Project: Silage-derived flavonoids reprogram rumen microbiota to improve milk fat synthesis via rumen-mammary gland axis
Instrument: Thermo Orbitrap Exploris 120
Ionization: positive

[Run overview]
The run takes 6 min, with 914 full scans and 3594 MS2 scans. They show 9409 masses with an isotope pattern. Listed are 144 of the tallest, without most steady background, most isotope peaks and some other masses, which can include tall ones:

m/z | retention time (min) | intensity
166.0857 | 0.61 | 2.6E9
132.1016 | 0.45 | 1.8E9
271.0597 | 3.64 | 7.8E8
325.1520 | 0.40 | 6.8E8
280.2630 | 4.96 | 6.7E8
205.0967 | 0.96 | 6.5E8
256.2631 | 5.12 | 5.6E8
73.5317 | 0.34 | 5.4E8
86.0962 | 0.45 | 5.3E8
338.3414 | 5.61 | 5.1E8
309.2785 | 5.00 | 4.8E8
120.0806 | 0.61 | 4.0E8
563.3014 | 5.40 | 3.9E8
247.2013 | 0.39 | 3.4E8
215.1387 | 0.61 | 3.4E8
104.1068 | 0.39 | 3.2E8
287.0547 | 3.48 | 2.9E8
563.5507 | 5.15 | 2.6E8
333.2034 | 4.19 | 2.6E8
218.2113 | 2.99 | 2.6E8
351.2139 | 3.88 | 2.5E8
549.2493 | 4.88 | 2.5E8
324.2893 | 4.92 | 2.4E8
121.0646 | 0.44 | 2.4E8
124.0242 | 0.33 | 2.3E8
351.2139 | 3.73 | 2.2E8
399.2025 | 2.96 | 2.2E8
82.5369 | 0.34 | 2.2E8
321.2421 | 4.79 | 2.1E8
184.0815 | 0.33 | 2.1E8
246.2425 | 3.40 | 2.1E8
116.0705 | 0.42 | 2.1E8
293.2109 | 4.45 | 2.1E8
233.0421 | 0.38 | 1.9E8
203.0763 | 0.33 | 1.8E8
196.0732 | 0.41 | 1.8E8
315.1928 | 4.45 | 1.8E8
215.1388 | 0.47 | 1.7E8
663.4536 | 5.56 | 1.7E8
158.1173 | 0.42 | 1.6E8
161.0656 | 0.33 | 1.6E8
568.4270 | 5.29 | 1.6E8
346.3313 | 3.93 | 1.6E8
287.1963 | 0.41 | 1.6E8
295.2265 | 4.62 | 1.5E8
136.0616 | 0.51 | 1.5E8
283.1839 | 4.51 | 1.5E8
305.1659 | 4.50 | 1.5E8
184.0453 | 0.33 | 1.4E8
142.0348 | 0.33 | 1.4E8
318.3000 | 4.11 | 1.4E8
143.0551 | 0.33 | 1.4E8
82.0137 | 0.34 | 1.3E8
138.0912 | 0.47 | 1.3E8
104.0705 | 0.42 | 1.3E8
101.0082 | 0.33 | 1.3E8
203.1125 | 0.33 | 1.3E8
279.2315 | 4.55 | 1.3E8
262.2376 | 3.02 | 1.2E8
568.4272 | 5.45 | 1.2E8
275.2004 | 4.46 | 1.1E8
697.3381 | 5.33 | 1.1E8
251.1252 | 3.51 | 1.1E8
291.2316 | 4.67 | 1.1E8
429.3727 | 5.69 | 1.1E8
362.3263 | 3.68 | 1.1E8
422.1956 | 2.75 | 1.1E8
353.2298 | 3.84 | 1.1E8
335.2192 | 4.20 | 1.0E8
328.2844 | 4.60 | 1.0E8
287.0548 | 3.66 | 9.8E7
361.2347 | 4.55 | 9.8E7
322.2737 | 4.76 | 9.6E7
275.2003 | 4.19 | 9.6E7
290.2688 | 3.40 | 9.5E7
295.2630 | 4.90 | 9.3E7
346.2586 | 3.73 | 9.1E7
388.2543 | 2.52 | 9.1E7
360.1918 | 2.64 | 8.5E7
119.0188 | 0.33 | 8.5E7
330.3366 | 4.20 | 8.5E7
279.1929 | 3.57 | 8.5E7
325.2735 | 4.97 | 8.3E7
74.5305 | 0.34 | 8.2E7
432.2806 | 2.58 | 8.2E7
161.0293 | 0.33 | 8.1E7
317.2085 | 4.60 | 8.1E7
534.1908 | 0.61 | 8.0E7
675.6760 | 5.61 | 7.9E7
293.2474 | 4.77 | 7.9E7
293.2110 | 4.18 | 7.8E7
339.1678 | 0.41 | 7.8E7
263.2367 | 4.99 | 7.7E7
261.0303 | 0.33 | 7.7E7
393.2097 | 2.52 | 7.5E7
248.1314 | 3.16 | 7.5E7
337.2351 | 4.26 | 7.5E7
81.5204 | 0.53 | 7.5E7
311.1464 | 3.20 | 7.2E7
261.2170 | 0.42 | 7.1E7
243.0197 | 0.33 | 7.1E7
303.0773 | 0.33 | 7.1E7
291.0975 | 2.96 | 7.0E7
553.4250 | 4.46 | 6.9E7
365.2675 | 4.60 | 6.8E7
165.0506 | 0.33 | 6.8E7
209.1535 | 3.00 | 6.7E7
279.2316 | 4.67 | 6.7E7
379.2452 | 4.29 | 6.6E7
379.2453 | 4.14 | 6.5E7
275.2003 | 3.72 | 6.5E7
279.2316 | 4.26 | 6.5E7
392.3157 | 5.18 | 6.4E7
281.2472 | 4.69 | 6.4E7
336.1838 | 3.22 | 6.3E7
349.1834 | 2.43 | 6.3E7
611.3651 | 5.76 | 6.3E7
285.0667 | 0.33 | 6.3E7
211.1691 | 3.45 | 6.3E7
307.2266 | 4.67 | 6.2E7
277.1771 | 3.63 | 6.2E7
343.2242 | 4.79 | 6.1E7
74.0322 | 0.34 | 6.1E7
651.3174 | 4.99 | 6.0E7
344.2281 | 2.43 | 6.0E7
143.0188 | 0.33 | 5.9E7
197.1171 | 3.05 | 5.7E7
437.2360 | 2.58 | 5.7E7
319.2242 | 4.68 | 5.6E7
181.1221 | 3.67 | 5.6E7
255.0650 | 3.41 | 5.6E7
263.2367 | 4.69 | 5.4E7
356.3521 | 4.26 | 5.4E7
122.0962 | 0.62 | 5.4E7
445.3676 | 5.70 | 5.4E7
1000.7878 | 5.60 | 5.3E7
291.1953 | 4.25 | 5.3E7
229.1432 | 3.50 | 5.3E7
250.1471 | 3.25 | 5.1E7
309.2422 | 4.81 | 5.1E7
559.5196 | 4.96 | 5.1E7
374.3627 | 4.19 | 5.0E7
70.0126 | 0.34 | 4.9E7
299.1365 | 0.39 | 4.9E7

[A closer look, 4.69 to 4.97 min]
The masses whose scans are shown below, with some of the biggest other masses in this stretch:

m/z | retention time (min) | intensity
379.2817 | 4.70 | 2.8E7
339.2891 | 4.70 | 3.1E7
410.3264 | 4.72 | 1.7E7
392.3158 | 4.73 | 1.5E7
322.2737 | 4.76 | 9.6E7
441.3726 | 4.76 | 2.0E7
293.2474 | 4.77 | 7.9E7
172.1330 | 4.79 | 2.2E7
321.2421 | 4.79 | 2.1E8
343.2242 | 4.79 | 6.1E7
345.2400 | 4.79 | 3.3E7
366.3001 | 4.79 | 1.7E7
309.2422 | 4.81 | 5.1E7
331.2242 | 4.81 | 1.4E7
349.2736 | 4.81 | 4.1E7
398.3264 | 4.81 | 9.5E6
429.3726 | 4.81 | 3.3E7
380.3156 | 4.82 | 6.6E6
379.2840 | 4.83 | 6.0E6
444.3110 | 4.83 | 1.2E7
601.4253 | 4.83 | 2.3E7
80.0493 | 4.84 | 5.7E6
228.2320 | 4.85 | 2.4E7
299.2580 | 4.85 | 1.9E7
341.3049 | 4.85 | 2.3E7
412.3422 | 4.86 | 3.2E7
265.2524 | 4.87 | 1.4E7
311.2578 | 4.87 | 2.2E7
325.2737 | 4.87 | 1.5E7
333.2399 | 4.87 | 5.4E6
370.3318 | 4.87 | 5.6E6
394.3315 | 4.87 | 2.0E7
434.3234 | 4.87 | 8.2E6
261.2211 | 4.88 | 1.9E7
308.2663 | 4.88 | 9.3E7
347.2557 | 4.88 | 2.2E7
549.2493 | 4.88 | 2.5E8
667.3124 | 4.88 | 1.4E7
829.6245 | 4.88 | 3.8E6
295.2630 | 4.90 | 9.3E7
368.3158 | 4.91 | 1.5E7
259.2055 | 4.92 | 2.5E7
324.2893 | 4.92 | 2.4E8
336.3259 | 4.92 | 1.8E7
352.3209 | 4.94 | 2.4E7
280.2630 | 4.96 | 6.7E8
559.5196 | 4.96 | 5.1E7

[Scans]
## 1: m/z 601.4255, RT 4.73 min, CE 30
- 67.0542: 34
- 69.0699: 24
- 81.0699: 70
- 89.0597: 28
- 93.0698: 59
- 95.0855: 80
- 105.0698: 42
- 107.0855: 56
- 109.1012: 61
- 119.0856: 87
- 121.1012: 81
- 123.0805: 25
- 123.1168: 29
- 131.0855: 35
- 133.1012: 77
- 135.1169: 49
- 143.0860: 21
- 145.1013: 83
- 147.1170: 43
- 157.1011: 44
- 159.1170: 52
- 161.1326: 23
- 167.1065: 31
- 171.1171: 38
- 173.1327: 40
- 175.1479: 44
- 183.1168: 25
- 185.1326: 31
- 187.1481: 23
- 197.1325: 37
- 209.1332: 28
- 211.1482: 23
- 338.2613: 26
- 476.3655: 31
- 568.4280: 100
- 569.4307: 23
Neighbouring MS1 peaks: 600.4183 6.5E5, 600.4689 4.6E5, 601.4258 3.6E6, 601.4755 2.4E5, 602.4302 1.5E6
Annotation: Composition C40H57O4+; not identified further. Estimated probability 1.00.
Peak formulas, by exact mass: m/z 476.3655 C33H48O2+• | m/z 338.2613 C24H34O+• | m/z 211.1482 C16H19+ | m/z 209.1332 C16H17+ | m/z 197.1325 C15H17+ | m/z 187.1481 C14H19+ | m/z 185.1326 C14H17+ | m/z 183.1168 C14H15+ | m/z 175.1479 C13H19+ | m/z 173.1327 C13H17+ | m/z 171.1171 C13H15+ | m/z 167.1065 C10H15O2+ | m/z 161.1326 C12H17+ | m/z 159.1170 C12H15+ | m/z 157.1011 C12H13+ | m/z 147.1170 C11H15+ | m/z 145.1013 C11H13+ | m/z 143.0860 C11H11+ | m/z 135.1169 C10H15+ | m/z 133.1012 C10H13+ | m/z 131.0855 C10H11+ | m/z 123.1168 C9H15+ | m/z 123.0805 C8H11O+ | m/z 121.1012 C9H13+ | m/z 119.0856 C9H11+ | m/z 109.1012 C8H13+ | m/z 107.0855 C8H11+ | m/z 105.0698 C8H9+ | m/z 95.0855 C7H11+ | m/z 93.0698 C7H9+ | m/z 81.0699 C6H9+ | m/z 69.0699 C5H9+ | m/z 67.0542 C5H7+

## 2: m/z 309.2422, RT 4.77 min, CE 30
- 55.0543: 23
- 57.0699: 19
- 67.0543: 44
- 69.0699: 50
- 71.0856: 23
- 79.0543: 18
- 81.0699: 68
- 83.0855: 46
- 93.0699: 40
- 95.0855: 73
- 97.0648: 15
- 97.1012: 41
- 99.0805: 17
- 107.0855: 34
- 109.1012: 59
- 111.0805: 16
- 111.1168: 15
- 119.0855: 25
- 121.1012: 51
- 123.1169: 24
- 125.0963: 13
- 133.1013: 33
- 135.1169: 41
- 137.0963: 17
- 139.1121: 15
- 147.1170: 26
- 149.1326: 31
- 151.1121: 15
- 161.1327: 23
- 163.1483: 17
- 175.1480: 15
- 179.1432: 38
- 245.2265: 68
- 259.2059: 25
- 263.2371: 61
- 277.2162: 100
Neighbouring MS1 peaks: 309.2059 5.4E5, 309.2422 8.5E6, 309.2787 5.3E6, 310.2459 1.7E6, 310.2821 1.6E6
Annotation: Composition C19H33O3+; not identified further. Estimated probability 0.99.
Peak formulas, by exact mass: m/z 277.2162 C18H29O2+ (loss of CH4O) | m/z 263.2371 C18H31O+ (loss of CH2O2) | m/z 259.2059 C18H27O+ | m/z 245.2265 C18H29+ (loss of CH2O2 + H2O) | m/z 179.1432 C12H19O+ (loss of C7H14O2) | m/z 175.1480 C13H19+ (loss of C6H14O3) | m/z 163.1483 C12H19+ (loss of C7H14O3) | m/z 161.1327 C12H17+ (loss of C7H16O3) | m/z 151.1121 C10H15O+ (loss of C9H18O2) | m/z 149.1326 C11H17+ (loss of C8H16O3) | m/z 147.1170 C11H15+ (loss of C8H18O3) | m/z 139.1121 C9H15O+ (loss of C10H18O2) | m/z 137.0963 C9H13O+ (loss of C10H20O2) | m/z 135.1169 C10H15+ (loss of C9H18O3) | m/z 133.1013 C10H13+ (loss of C9H20O3) | m/z 125.0963 C8H13O+ (loss of C11H20O2) | m/z 123.1169 C9H15+ (loss of C10H18O3) | m/z 121.1012 C9H13+ (loss of C10H20O3) | m/z 119.0855 C9H11+ (loss of C10H22O3) | m/z 111.1168 C8H15+ (loss of C11H18O3) | m/z 111.0805 C7H11O+ (loss of C12H22O2) | m/z 109.1012 C8H13+ | m/z 107.0855 C8H11+ | m/z 99.0805 C6H11O+ | m/z 97.1012 C7H13+ | m/z 97.0648 C6H9O+ | m/z 95.0855 C7H11+ | m/z 93.0699 C7H9+ | m/z 83.0855 C6H11+ | m/z 81.0699 C6H9+ | m/z 79.0543 C6H7+ | m/z 71.0856 C5H11+ | m/z 69.0699 C5H9+ | m/z 67.0543 C5H7+ | m/z 57.0699 C4H9+ | m/z 55.0543 C4H7+

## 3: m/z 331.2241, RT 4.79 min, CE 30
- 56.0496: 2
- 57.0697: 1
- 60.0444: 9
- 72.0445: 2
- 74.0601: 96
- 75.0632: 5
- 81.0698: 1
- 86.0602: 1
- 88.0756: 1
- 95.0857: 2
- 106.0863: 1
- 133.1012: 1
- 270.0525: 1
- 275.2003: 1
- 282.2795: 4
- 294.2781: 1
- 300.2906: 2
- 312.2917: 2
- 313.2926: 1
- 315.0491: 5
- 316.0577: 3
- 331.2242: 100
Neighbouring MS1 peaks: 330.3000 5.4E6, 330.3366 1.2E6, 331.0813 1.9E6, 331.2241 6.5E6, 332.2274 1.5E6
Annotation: Composition C19H32NaO3+; not identified further. Another ion of the same compound would help confirm this.

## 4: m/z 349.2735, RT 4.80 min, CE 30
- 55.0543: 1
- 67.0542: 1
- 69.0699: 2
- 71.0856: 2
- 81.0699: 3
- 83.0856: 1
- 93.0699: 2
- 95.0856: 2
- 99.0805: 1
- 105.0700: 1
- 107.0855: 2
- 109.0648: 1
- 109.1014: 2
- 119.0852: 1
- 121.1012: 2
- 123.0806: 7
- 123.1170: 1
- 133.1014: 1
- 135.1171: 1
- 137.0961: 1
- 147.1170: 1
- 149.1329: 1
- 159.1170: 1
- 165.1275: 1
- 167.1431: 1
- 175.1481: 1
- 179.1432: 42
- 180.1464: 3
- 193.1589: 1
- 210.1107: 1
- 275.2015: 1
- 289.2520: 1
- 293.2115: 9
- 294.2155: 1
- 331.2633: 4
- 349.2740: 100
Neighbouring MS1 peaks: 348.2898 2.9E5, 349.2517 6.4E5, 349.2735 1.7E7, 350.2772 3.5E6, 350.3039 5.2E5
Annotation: Composition C22H37O3+; not identified further. Estimated probability 1.00.
Peak formulas, by exact mass: m/z 349.2740 C22H37O3+ precursor | m/z 331.2633 C22H35O2+ (loss of H2O) | m/z 293.2115 C18H29O3+ (loss of C4H8) | m/z 179.1432 C12H19O+ (loss of C10H18O2) | m/z 123.0806 C8H11O+ | m/z 121.1012 C9H13+ | m/z 95.0856 C7H11+ | m/z 93.0699 C7H9+ | m/z 81.0699 C6H9+ | m/z 71.0856 C5H11+ | m/z 69.0699 C5H9+

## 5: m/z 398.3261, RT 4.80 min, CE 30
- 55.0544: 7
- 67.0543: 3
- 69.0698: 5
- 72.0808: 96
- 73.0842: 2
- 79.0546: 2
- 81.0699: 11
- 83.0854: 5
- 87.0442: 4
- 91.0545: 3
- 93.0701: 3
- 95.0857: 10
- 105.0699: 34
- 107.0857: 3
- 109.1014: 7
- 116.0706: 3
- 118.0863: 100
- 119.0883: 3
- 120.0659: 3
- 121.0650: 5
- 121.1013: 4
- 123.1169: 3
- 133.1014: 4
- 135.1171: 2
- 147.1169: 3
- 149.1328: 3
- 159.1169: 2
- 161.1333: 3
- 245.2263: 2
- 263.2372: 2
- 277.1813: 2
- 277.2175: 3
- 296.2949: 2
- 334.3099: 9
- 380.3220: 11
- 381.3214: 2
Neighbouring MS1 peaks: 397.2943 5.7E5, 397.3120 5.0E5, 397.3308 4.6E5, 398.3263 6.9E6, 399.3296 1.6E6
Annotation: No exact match. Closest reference: 3-hydroxyheptadecanoyl valine, CCCCCCCCCCCCCCC(O)CC(=O)NC(C(=O)O)C(C)C ([M+H]+ 386.3265), shifted by +12.0000 (+C). Formula C23H43NO4, [M+H]+. The link is tentative.
Peak formulas, by exact mass: m/z 334.3099 C22H40NO+ (loss of CH2O2 + H2O) | m/z 263.2372 C18H31O+ (loss of C5H13NO3) | m/z 161.1333 C12H17+ | m/z 149.1328 C11H17+ | m/z 147.1169 C11H15+ | m/z 135.1171 C10H15+ | m/z 133.1014 C10H13+ | m/z 123.1169 C9H15+ | m/z 121.1013 C9H13+ | m/z 118.0863 C5H12NO2+ | m/z 116.0706 C5H10NO2+ | m/z 109.1014 C8H13+ | m/z 107.0857 C8H11+ | m/z 105.0699 C8H9+ | m/z 95.0857 C7H11+ | m/z 93.0701 C7H9+ | m/z 91.0545 C7H7+ | m/z 83.0854 C6H11+ | m/z 81.0699 C6H9+ | m/z 79.0546 C6H7+ | m/z 72.0808 C4H10N+ | m/z 69.0698 C5H9+ | m/z 67.0543 C5H7+ | m/z 55.0544 C4H7+

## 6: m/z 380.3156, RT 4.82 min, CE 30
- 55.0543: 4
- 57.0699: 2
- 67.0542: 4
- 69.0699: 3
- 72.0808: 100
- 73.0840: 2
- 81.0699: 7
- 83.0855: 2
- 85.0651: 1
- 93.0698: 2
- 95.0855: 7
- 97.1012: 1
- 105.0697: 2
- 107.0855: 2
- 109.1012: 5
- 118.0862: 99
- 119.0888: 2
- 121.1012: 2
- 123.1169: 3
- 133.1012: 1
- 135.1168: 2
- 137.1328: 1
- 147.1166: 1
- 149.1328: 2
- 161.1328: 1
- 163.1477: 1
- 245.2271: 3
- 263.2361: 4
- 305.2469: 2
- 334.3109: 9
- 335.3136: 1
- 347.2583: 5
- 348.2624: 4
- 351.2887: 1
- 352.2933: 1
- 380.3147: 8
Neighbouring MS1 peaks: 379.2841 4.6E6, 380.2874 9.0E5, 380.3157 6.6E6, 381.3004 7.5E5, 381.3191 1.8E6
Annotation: Appears at about the same time as scan 5, and the two masses fit one molecule, C23H43NO4, as [M+H]+ there and [M+H-H2O]+ here. So this ion is probably C23H42NO3+.
Peak formulas, by exact mass: m/z 380.3147 C23H42NO3+ precursor | m/z 334.3109 C22H40NO+ (loss of CH2O2) | m/z 118.0862 C5H12NO2+ | m/z 109.1012 C8H13+ | m/z 95.0855 C7H11+ | m/z 81.0699 C6H9+ | m/z 72.0808 C4H10N+ | m/z 67.0542 C5H7+ | m/z 55.0543 C4H7+

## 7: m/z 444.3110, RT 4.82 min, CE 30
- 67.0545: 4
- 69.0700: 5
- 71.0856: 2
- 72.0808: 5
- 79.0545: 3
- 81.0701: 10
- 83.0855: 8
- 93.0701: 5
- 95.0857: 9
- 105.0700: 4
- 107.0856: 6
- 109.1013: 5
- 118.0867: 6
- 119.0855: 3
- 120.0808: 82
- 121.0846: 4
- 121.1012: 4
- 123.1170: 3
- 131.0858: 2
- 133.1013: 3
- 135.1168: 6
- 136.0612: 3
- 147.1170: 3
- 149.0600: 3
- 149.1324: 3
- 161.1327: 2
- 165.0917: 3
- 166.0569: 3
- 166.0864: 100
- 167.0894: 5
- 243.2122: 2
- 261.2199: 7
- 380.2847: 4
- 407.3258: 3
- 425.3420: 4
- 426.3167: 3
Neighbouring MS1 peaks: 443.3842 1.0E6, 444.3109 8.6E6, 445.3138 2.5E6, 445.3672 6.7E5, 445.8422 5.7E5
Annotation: Probably FA 18:2 amide of tyrosine, C27H41NO4, as [M+H]+. Estimated probability 0.85.
Peak formulas, by exact mass: m/z 166.0864 C9H12NO2+ | m/z 135.1168 C10H15+ | m/z 121.1012 C9H13+ | m/z 120.0808 C8H10N+ | m/z 118.0867 C5H12NO2+ | m/z 109.1013 C8H13+ | m/z 107.0856 C8H11+ | m/z 95.0857 C7H11+ | m/z 93.0701 C7H9+ | m/z 83.0855 C6H11+ | m/z 81.0701 C6H9+ | m/z 72.0808 C4H10N+ | m/z 69.0700 C5H9+

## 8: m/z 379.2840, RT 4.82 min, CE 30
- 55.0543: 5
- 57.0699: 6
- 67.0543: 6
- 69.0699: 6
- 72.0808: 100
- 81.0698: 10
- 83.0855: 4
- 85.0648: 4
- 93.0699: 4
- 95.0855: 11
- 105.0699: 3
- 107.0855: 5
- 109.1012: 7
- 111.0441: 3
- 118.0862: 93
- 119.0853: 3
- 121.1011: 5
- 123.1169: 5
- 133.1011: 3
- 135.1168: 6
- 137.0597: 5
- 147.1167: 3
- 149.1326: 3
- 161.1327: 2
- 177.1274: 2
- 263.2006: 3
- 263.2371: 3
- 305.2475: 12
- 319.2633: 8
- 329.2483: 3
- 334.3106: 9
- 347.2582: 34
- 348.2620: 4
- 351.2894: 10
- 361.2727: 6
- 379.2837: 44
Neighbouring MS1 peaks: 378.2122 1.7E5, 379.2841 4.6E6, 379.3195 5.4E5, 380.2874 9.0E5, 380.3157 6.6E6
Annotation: Composition C23H39O4+; not identified further. This scan alone may not settle the call. Much of the strong signal is not assigned to this ion.

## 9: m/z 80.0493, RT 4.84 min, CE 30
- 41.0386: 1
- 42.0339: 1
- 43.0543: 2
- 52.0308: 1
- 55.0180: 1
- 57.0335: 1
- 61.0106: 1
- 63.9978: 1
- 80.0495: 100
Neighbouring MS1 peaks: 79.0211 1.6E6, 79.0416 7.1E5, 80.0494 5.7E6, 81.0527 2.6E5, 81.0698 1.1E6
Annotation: Tentative composition C5H6N+.

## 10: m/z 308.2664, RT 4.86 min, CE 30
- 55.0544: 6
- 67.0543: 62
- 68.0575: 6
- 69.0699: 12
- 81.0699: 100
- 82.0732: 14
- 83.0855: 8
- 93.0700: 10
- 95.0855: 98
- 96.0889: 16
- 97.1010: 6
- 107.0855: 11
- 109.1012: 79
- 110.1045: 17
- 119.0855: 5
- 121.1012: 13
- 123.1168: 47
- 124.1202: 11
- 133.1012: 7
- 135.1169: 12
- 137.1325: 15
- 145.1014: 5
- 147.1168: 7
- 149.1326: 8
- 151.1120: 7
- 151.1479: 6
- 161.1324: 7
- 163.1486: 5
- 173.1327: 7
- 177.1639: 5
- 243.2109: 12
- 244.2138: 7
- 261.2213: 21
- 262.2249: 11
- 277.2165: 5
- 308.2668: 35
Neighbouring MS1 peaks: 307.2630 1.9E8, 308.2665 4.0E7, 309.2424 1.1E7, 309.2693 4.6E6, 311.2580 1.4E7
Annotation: Likely formula C20H34O2 ([M+H]+, ion C20H35O2+). The selected precursor is its M+1 isotope peak. Estimated probability 0.71.

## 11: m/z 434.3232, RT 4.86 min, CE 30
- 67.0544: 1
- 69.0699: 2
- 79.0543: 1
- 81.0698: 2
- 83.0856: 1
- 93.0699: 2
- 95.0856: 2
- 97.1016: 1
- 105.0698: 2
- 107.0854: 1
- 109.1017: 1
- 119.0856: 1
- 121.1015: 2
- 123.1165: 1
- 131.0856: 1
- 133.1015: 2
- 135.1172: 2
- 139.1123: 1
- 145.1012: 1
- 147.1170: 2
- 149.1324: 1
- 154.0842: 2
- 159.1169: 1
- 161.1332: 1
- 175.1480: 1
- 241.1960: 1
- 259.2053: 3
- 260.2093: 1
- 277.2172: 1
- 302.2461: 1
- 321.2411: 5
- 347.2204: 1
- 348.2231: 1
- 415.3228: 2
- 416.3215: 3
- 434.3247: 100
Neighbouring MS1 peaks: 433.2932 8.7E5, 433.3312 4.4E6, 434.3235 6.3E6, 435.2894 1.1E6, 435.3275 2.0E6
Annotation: Likely formula C24H45NO4 ([M+Na]+, ion C24H45NNaO4+). Another ion of the same compound would help confirm this. Estimated probability 0.81.
Peak formulas, by exact mass: m/z 434.3247 C24H45NNaO4+ precursor | m/z 347.2204 C19H32NaO4+ (loss of C5H13N) | m/z 321.2411 C18H34NaO3+ (loss of C6H11NO) | m/z 302.2461 C18H33NNaO+ (loss of C6H12O3) | m/z 277.2172 C18H29O2+ | m/z 175.1480 C13H19+ | m/z 161.1332 C12H17+ | m/z 159.1169 C12H15+ | m/z 154.0842 C6H13NNaO2+ | m/z 149.1324 C11H17+ | m/z 147.1170 C11H15+ | m/z 145.1012 C11H13+ | m/z 139.1123 C9H15O+ | m/z 135.1172 C10H15+ | m/z 133.1015 C10H13+ | m/z 131.0856 C10H11+ | m/z 123.1165 C9H15+ | m/z 121.1015 C9H13+ | m/z 119.0856 C9H11+ | m/z 109.1017 C8H13+ | m/z 107.0854 C8H11+ | m/z 105.0698 C8H9+ | m/z 97.1016 C7H13+ | m/z 95.0856 C7H11+ | m/z 93.0699 C7H9+ | m/z 83.0856 C6H11+ | m/z 81.0698 C6H9+ | m/z 79.0543 C6H7+ | m/z 69.0699 C5H9+ | m/z 67.0544 C5H7+

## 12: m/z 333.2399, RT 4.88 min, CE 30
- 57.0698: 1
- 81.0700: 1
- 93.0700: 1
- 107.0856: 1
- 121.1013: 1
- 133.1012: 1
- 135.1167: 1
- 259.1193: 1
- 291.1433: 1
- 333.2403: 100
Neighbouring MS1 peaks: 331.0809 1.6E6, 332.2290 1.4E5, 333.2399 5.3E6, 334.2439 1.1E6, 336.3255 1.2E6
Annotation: Composition C19H34NaO3+; not identified further. Another ion of the same compound would help confirm this. Estimated probability 0.97.
Peak formulas, by exact mass: m/z 333.2403 C19H34NaO3+ precursor | m/z 135.1167 C10H15+ (loss of C9H19NaO3) | m/z 133.1012 C10H13+ | m/z 121.1013 C9H13+ | m/z 107.0856 C8H11+ | m/z 93.0700 C7H9+ | m/z 81.0700 C6H9+ | m/z 57.0698 C4H9+

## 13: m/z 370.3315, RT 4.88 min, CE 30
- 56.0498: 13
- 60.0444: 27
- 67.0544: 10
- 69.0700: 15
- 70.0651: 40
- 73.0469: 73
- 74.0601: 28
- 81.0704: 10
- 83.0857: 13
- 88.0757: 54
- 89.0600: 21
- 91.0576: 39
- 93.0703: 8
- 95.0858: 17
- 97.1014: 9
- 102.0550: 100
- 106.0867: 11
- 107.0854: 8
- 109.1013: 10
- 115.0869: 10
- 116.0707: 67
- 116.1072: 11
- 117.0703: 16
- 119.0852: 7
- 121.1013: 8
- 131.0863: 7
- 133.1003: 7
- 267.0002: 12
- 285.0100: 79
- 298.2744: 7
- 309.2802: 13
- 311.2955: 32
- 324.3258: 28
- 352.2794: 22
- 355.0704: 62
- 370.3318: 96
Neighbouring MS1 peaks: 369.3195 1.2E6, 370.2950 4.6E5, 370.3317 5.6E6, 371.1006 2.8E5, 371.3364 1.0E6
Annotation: Tentative composition C22H44NO3+. Estimated probability 0.80.
Peak formulas, by exact mass: m/z 370.3318 C22H44NO3+ precursor | m/z 324.3258 C21H42NO+ (loss of CH2O2) | m/z 311.2955 C20H39O2+ (loss of C2H5NO) | m/z 309.2802 C20H37O2+ (loss of C2H7NO) | m/z 298.2744 C18H36NO2+ (loss of C4H8O) | m/z 133.1003 C10H13+ | m/z 131.0863 C10H11+ | m/z 121.1013 C9H13+ | m/z 119.0852 C9H11+ | m/z 117.0703 C9H9+ | m/z 116.1072 C6H14NO+ | m/z 116.0707 C5H10NO2+ | m/z 109.1013 C8H13+ | m/z 107.0854 C8H11+ | m/z 106.0867 C4H12NO2+ | m/z 102.0550 C4H8NO2+ | m/z 97.1014 C7H13+ | m/z 95.0858 C7H11+ | m/z 93.0703 C7H9+ | m/z 88.0757 C4H10NO+ | m/z 83.0857 C6H11+ | m/z 81.0704 C6H9+ | m/z 74.0601 C3H8NO+ | m/z 70.0651 C4H8N+ | m/z 69.0700 C5H9+ | m/z 67.0544 C5H7+ | m/z 60.0444 C2H6NO+ | m/z 56.0498 C3H6N+

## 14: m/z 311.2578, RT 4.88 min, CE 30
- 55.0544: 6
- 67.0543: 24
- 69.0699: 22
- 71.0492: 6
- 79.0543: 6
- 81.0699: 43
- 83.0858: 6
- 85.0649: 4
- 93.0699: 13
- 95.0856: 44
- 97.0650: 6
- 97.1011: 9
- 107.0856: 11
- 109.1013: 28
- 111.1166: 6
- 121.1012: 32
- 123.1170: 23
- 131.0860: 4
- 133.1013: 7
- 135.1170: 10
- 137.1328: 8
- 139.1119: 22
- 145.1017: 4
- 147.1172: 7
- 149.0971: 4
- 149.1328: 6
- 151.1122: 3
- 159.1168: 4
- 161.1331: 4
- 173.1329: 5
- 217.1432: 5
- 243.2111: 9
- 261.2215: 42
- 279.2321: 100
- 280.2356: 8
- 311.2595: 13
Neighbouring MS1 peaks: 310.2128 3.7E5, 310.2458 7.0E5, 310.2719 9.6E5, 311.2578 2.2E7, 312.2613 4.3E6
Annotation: Probably FA 18:2;O methyl ester, C19H34O3, as [M+H]+. Estimated probability 0.79.
Peak formulas, by exact mass: m/z 311.2595 C19H35O3+ precursor | m/z 279.2321 C18H31O2+ (loss of CH4O) | m/z 261.2215 C18H29O+ | m/z 243.2111 C18H27+ | m/z 161.1331 C12H17+ | m/z 159.1168 C12H15+ | m/z 149.1328 C11H17+ (loss of C8H18O3) | m/z 149.0971 C10H13O+ | m/z 147.1172 C11H15+ | m/z 145.1017 C11H13+ | m/z 139.1119 C9H15O+ (loss of C10H20O2) | m/z 137.1328 C10H17+ (loss of C9H18O3) | m/z 135.1170 C10H15+ (loss of C9H20O3) | m/z 133.1013 C10H13+ | m/z 131.0860 C10H11+ | m/z 123.1170 C9H15+ (loss of C10H20O3) | m/z 121.1012 C9H13+ (loss of C10H22O3) | m/z 111.1166 C8H15+ | m/z 109.1013 C8H13+ | m/z 107.0856 C8H11+ | m/z 97.1011 C7H13+ | m/z 97.0650 C6H9O+ | m/z 95.0856 C7H11+ | m/z 93.0699 C7H9+ | m/z 85.0649 C5H9O+ | m/z 83.0858 C6H11+ | m/z 81.0699 C6H9+ | m/z 79.0543 C6H7+ | m/z 71.0492 C4H7O+ | m/z 69.0699 C5H9+ | m/z 67.0543 C5H7+ | m/z 55.0544 C4H7+

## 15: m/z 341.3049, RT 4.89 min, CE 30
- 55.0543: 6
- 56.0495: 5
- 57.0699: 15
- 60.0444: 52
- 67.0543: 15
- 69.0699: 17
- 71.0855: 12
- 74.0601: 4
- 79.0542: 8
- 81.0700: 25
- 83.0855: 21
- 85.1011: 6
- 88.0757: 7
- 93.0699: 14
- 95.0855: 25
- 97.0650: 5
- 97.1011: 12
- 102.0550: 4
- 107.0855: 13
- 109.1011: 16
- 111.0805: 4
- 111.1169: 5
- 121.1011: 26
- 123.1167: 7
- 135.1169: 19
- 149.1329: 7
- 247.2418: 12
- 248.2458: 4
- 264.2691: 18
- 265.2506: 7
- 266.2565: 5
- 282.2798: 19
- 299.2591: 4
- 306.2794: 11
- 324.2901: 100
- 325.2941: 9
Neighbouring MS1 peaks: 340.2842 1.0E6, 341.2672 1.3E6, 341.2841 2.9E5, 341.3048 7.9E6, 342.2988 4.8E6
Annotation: Likely formula C21H40O3 ([M+H]+, ion C21H41O3+). Estimated probability 0.88.
Peak formulas, by exact mass: m/z 247.2418 C18H31+ | m/z 149.1329 C11H17+ | m/z 135.1169 C10H15+ | m/z 123.1167 C9H15+ | m/z 121.1011 C9H13+ | m/z 111.1169 C8H15+ | m/z 109.1011 C8H13+ | m/z 107.0855 C8H11+ | m/z 97.1011 C7H13+ | m/z 97.0650 C6H9O+ | m/z 95.0855 C7H11+ | m/z 93.0699 C7H9+ | m/z 85.1011 C6H13+ | m/z 83.0855 C6H11+ | m/z 81.0700 C6H9+ | m/z 79.0542 C6H7+ | m/z 71.0855 C5H11+ | m/z 69.0699 C5H9+ | m/z 67.0543 C5H7+ | m/z 57.0699 C4H9+ | m/z 55.0543 C4H7+
Ranked candidates for C21H40O3 [M+H]+: 0.21 1,2-dihydroxyhenicos-12-en-4-one, CCCCCCCCC=CCCCCCCCC(=O)CC(O)CO | 0.79 something else

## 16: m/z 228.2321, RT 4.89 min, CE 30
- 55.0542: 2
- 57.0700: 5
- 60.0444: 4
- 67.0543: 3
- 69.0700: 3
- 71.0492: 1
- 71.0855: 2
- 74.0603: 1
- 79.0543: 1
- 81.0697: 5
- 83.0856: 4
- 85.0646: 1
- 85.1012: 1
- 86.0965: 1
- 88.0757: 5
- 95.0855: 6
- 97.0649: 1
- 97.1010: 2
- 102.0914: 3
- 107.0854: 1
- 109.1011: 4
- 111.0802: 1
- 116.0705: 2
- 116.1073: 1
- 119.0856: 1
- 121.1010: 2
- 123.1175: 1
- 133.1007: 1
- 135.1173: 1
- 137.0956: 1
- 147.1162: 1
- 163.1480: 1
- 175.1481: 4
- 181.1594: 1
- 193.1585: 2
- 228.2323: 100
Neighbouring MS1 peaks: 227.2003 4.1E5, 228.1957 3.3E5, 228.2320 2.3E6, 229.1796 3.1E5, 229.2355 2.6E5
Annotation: [M+H]+ of C14H29NO; a weak lead is Tetradecanamide, CCCCCCCCCCCCCC(N)=O or something close to it. Estimated probability 0.64.
Peak formulas, by exact mass: m/z 228.2323 C14H30NO+ precursor | m/z 123.1175 C9H15+ | m/z 121.1010 C9H13+ | m/z 116.1073 C6H14NO+ (loss of C8H16) | m/z 111.0802 C7H11O+ | m/z 109.1011 C8H13+ | m/z 107.0854 C8H11+ | m/z 102.0914 C5H12NO+ (loss of C9H18) | m/z 97.1010 C7H13+ (loss of C7H17NO) | m/z 97.0649 C6H9O+ | m/z 95.0855 C7H11+ | m/z 88.0757 C4H10NO+ (loss of C10H20) | m/z 86.0965 C5H12N+ (loss of C9H18O) | m/z 85.1012 C6H13+ (loss of C8H17NO) | m/z 85.0646 C5H9O+ (loss of C9H21N) | m/z 83.0856 C6H11+ (loss of C8H19NO) | m/z 81.0697 C6H9+ | m/z 79.0543 C6H7+ | m/z 74.0603 C3H8NO+ (loss of C11H22) | m/z 71.0855 C5H11+ (loss of C9H19NO) | m/z 71.0492 C4H7O+ (loss of C10H23N) | m/z 69.0700 C5H9+ (loss of C9H21NO) | m/z 67.0543 C5H7+ | m/z 60.0444 C2H6NO+ (loss of C12H24) | m/z 57.0700 C4H9+ (loss of C10H21NO) | m/z 55.0542 C4H7+ (loss of C10H23NO)

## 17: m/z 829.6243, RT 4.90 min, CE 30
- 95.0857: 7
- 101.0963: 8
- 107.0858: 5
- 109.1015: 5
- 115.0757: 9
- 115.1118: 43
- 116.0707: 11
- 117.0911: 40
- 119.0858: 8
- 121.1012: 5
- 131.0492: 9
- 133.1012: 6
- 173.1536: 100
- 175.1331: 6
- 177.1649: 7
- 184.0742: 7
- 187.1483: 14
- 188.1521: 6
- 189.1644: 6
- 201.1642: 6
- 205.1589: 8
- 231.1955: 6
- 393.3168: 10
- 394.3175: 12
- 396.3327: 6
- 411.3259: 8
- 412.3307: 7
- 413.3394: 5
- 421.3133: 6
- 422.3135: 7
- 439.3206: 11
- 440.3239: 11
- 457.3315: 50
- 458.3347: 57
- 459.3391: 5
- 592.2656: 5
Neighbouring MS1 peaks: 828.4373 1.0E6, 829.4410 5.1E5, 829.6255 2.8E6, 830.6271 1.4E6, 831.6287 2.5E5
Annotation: Tentative composition C43H89O14+. Another ion of the same compound would help confirm this. Estimated probability 0.77.
Peak formulas, by exact mass: m/z 439.3206 C29H43O3+ | m/z 411.3259 C28H43O2+ | m/z 393.3168 C28H41O+ | m/z 231.1955 C13H27O3+ | m/z 205.1589 C14H21O+ | m/z 201.1642 C15H21+ | m/z 189.1644 C14H21+ | m/z 187.1483 C14H19+ | m/z 175.1331 C9H19O3+ | m/z 173.1536 C10H21O2+ | m/z 133.1012 C10H13+ | m/z 131.0492 C9H7O+ | m/z 121.1012 C9H13+ | m/z 119.0858 C9H11+ | m/z 117.0911 C6H13O2+ | m/z 115.1118 C7H15O+ | m/z 115.0757 C6H11O2+ | m/z 109.1015 C8H13+ | m/z 107.0858 C8H11+ | m/z 101.0963 C6H13O+ | m/z 95.0857 C7H11+

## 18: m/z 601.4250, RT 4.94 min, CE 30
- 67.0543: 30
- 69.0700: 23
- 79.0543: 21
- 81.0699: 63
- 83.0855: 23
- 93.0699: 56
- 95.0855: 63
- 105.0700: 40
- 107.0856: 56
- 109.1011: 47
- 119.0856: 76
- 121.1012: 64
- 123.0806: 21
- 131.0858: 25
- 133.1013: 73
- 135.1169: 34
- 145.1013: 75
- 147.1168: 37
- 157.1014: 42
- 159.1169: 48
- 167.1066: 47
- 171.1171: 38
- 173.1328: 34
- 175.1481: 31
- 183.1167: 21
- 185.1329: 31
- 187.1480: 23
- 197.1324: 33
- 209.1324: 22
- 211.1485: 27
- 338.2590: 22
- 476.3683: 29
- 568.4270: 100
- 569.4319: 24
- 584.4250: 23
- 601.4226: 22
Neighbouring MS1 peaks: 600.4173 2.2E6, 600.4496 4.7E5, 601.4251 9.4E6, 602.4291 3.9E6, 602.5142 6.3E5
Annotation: Composition C40H57O4+; not identified further. Estimated probability 1.00.
Peak formulas, by exact mass: m/z 601.4226 C40H57O4+ precursor | m/z 211.1485 C16H19+ | m/z 209.1324 C16H17+ | m/z 197.1324 C15H17+ | m/z 187.1480 C14H19+ | m/z 185.1329 C14H17+ | m/z 183.1167 C14H15+ | m/z 175.1481 C13H19+ | m/z 173.1328 C13H17+ | m/z 171.1171 C13H15+ | m/z 167.1066 C10H15O2+ | m/z 159.1169 C12H15+ | m/z 157.1014 C12H13+ | m/z 147.1168 C11H15+ | m/z 145.1013 C11H13+ | m/z 135.1169 C10H15+ | m/z 133.1013 C10H13+ | m/z 131.0858 C10H11+ | m/z 123.0806 C8H11O+ | m/z 121.1012 C9H13+ | m/z 119.0856 C9H11+ | m/z 109.1011 C8H13+ | m/z 107.0856 C8H11+ | m/z 105.0700 C8H9+ | m/z 95.0855 C7H11+ | m/z 93.0699 C7H9+ | m/z 83.0855 C6H11+ | m/z 81.0699 C6H9+ | m/z 79.0543 C6H7+ | m/z 69.0700 C5H9+ | m/z 67.0543 C5H7+

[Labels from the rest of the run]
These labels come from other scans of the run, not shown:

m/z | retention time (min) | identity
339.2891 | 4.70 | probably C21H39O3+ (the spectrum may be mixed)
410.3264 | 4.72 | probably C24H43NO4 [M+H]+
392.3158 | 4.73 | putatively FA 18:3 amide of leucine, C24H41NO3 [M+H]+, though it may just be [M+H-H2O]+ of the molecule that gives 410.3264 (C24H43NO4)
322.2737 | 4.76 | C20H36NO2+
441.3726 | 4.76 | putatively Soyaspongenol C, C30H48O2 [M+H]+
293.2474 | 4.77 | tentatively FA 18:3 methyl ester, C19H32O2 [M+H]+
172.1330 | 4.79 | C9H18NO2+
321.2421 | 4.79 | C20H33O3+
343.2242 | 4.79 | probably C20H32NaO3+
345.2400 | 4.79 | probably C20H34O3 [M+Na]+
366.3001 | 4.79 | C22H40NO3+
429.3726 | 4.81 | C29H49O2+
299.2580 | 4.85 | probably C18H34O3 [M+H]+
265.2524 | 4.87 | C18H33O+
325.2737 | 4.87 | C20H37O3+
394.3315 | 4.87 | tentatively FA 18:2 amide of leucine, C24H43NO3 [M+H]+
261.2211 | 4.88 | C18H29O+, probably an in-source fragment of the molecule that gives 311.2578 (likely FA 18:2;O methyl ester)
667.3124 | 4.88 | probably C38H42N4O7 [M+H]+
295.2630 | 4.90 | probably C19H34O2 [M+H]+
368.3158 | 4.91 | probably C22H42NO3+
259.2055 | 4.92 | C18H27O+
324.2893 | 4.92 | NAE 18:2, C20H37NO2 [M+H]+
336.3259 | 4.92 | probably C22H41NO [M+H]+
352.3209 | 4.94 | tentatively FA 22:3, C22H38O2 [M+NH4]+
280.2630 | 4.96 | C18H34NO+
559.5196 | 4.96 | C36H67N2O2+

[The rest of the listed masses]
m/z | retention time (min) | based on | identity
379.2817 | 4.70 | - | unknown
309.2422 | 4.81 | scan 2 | C19H33O3+
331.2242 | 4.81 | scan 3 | probably C19H32NaO3+
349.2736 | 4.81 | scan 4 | C22H37O3+
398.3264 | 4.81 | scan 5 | probably C23H43NO4 [M+H]+
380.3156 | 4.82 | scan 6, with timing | probably [M+H-H2O]+ of the molecule that gives 398.3264 (C23H43NO4)
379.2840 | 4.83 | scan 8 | probably C23H39O4+ (the spectrum may be mixed)
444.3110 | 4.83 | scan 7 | likely FA 18:2 amide of tyrosine, C27H41NO4 [M+H]+
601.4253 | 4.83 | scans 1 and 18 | C40H57O4+
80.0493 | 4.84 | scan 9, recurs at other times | tentatively C5H6N+ (perhaps background, or a peak's tail)
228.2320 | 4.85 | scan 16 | tentatively Tetradecanamide or an isomer, C14H29NO [M+H]+, usually a lab contaminant
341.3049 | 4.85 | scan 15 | probably C21H40O3 [M+H]+
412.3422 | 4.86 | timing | probably [M+H]+ of the molecule that gives 434.3234 (C24H45NO4)
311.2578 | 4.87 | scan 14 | likely FA 18:2;O methyl ester, C19H34O3 [M+H]+
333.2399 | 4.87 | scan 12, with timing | probably [M+Na]+ of the molecule that gives 311.2578 (likely FA 18:2;O methyl ester)
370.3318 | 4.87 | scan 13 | tentatively C22H44NO3+
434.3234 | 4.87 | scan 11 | probably C24H45NO4 [M+Na]+
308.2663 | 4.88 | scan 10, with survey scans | probably an isotope peak of 307.2628
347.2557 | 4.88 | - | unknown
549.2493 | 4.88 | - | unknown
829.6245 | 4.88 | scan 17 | tentatively C43H89O14+

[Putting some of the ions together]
- At 4.81 min, 2 masses probably come from one molecule, C23H43NO4: 398.3264 [M+H]+ and 380.3156 [M+H-H2O]+.
- At 4.87 min, 3 masses probably come from one molecule, likely FA 18:2;O methyl ester (C19H34O3): 311.2578 [M+H]+, 333.2399 [M+Na]+ and 261.2211 fragment.
- At 4.87 min, 2 masses probably come from one molecule, C24H45NO4: 434.3234 [M+Na]+ and 412.3422 [M+H]+.